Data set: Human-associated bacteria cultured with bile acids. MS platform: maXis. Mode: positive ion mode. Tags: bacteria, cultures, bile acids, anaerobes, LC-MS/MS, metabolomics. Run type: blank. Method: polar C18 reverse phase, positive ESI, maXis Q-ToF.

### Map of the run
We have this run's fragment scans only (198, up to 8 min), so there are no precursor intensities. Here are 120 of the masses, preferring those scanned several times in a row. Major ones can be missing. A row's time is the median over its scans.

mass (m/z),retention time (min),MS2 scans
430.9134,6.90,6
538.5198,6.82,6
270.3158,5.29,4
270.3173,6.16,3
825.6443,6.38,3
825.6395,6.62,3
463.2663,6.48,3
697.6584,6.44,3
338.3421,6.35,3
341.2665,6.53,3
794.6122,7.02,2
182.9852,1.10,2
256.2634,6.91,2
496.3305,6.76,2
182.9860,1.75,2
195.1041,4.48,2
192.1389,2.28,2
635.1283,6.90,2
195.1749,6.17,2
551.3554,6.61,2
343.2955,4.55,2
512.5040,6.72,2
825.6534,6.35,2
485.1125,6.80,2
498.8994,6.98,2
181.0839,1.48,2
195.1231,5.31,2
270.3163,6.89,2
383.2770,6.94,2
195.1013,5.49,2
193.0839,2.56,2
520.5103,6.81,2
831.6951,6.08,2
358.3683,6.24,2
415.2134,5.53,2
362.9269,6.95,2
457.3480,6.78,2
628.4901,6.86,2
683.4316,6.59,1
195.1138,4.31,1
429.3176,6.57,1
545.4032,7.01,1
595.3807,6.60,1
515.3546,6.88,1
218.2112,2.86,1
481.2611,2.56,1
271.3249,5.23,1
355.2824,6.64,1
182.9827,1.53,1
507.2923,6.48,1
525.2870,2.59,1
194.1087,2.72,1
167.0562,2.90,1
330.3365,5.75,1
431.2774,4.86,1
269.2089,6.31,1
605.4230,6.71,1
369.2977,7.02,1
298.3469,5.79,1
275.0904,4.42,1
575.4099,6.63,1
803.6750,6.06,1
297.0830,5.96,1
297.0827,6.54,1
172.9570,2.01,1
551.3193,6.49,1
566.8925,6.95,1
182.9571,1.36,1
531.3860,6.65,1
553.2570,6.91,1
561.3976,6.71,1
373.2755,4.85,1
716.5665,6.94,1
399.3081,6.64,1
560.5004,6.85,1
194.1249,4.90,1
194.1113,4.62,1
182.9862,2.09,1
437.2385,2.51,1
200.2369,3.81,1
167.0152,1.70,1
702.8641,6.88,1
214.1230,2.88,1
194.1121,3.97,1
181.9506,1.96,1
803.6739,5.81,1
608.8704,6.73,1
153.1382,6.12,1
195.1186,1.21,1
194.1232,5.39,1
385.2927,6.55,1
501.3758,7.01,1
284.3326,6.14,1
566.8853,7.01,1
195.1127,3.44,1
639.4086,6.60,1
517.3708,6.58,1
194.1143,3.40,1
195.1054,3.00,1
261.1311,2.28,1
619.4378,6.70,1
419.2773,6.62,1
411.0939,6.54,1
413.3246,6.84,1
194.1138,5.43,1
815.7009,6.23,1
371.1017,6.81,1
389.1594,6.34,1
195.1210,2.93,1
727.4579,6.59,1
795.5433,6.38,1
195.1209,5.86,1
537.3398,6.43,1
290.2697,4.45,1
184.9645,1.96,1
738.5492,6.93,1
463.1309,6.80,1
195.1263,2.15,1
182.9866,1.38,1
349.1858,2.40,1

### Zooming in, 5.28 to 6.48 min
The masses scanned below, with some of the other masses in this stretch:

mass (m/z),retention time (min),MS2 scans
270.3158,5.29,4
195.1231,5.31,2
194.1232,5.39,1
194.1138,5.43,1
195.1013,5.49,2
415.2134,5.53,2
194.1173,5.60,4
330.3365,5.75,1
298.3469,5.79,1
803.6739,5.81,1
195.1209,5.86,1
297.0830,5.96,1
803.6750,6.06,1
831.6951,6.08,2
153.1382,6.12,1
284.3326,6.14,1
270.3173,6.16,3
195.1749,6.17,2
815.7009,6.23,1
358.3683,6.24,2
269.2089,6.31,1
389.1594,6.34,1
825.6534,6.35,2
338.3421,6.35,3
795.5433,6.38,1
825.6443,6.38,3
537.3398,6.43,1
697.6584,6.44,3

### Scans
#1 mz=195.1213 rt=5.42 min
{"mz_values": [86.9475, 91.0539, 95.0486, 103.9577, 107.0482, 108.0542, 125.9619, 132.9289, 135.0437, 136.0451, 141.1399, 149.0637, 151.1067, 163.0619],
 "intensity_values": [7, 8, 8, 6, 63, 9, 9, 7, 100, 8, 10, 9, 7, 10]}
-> Composition C11H16NO2+; not identified further. What was isolated is the M+1 isotope of that ion.

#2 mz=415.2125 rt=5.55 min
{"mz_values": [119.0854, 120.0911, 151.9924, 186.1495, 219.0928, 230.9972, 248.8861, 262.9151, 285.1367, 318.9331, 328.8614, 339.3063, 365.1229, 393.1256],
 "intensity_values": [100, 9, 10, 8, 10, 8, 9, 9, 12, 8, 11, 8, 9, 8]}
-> Likely formula C24H30O6 ([M+H]+, ion C24H31O6+). This scan alone may not settle the call.
Fragment ions:
- 119.0854 = C9H11+
Chance of each structure:
- COCC(Cc1ccc(OC)c(OC)c1)C(COC)Cc1cc(OC)c2c(c1)OCO2 as [M+H-H2O]+ (0.14)
- Dimethyldibenzylidene sorbitol, Cc1ccc(C2OC3COC(c4ccc(C)c(C)c4)OC3C(C(O)CO)O2)cc1C as [M+H]+ (0.14)
- other (0.72)

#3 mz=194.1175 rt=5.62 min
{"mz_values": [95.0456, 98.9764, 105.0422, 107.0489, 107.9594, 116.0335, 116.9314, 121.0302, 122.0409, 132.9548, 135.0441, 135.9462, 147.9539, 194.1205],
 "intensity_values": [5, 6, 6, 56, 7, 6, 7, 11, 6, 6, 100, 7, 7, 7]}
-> Composition C11H16NO2+; not identified further. This scan alone may not settle the call.
Fragment ions:
- 107.0489 = C7H7O+
- 135.0441 = C8H7O2+

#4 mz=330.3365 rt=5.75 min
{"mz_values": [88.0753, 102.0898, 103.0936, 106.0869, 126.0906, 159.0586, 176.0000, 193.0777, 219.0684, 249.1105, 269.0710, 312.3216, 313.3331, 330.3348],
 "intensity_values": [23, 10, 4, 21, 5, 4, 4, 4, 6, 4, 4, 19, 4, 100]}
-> Likely formula C20H43NO2 ([M+H]+, ion C20H44NO2+).

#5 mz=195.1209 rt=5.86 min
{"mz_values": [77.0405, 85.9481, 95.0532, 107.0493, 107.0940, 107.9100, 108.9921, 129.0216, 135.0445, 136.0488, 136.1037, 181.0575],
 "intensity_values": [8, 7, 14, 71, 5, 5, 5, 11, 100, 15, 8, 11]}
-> Composition C11H16NO2+; not identified further. What was isolated is the M+1 isotope of that ion.

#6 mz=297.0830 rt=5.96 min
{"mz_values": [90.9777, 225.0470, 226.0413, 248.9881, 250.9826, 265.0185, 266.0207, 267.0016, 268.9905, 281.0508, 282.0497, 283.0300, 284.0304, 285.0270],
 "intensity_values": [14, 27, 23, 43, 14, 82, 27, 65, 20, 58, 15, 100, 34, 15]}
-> Reads as siloxane background ion. This scan alone may not settle the call.

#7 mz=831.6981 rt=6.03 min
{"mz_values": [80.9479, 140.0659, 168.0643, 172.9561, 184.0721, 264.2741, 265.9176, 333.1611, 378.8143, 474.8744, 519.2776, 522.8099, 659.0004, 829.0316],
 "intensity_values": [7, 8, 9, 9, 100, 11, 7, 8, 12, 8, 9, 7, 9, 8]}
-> Ion formula probably C47H96N2O7P+. This scan alone may not settle the call.

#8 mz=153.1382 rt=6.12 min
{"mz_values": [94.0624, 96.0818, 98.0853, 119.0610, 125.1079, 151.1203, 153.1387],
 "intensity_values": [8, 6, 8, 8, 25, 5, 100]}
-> Composition C9H17N2+; not identified further.

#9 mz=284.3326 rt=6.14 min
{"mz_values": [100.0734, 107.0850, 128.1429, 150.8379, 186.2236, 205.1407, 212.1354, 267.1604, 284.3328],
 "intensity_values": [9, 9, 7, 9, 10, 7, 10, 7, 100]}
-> Ion formula probably C19H42N+. This scan alone may not settle the call.

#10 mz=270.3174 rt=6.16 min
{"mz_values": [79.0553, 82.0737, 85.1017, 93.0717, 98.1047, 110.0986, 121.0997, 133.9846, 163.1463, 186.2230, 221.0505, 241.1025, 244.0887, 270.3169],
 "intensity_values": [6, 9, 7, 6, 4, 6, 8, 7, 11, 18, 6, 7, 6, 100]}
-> Composition C18H40N+; not identified further. This scan alone may not settle the call.

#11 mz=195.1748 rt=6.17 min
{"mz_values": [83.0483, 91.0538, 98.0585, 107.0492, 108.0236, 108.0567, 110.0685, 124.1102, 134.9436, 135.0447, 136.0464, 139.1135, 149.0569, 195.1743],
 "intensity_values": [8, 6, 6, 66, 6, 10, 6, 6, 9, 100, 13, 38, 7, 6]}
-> Likely formula C13H22O ([M+H]+, ion C13H23O+). Some main peaks are unassigned, so the spectrum may be mixed.

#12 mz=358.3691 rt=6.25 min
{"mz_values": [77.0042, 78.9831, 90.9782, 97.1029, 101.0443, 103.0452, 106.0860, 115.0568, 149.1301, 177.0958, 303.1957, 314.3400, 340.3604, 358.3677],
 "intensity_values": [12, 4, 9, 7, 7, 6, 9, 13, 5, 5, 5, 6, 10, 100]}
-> Ion formula probably C22H48NO2+.

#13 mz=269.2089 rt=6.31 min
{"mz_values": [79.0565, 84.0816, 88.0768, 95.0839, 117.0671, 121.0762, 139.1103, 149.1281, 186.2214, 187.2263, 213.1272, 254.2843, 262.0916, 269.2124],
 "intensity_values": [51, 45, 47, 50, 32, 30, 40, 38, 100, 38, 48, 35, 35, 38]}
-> Formula: undetermined. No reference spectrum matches.

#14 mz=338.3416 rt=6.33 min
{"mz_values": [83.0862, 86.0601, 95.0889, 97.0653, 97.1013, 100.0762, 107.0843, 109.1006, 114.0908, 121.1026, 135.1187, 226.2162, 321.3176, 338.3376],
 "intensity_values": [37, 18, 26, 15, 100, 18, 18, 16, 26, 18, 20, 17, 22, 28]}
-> Tentatively the lipid FA 22:1 amide (C22H43NO, [M+H]+). This scan alone may not settle the call.
Fragment ions:
- 83.0862 = C6H11+
- 86.0601 = C4H8NO+
- 97.0653 = C6H9O+
- 97.1013 = C7H13+
- 100.0762 = C5H10NO+
- 109.1006 = C8H13+
- 114.0908 = C6H12NO+
- 226.2162 = C14H28NO+

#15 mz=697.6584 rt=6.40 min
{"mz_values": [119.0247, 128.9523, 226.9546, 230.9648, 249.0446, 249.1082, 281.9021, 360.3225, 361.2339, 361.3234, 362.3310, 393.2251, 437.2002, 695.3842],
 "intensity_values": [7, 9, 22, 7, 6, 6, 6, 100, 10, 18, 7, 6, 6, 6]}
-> Composition C44H86N2NaO2+; not identified further. This scan alone may not settle the call.
Fragment ions:
- 360.3225 = C22H43NNaO+

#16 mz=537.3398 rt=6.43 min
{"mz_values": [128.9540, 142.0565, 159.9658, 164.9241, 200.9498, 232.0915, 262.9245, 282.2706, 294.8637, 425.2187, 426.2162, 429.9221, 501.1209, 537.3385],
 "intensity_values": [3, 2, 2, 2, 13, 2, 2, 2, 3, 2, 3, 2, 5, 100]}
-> Ion formula probably C28H50NaO8+. This scan alone may not settle the call.

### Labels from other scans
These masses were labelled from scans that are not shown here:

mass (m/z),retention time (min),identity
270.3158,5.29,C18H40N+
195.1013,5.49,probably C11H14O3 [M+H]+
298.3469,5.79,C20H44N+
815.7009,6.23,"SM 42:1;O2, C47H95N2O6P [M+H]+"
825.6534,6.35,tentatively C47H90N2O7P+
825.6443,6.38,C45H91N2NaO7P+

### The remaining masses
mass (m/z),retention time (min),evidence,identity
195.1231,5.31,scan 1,perhaps an isotope peak of C11H16NO2+
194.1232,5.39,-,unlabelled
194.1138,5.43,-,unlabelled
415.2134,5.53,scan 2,probably C24H30O6 [M+H]+
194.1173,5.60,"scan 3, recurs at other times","probably C11H16NO2+ (perhaps background, or a peak's tail)"
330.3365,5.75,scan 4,probably C20H43NO2 [M+H]+
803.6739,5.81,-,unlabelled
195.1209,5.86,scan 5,perhaps an isotope peak of C11H16NO2+
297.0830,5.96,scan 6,probably a siloxane background ion
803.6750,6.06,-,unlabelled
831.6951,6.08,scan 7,tentatively C47H96N2O7P+
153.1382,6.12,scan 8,probably C9H17N2+
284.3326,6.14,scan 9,tentatively C19H42N+
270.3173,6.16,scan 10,probably C18H40N+
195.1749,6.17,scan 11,probably C13H22O [M+H]+ (the spectrum may be mixed)
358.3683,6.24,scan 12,tentatively C22H48NO2+
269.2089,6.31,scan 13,unlabelled
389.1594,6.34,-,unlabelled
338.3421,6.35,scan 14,"tentatively FA 22:1 amide, C22H43NO [M+H]+, usually a lab contaminant"
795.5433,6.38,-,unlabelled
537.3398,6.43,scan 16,tentatively C28H50NaO8+
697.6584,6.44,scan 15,probably C44H86N2NaO2+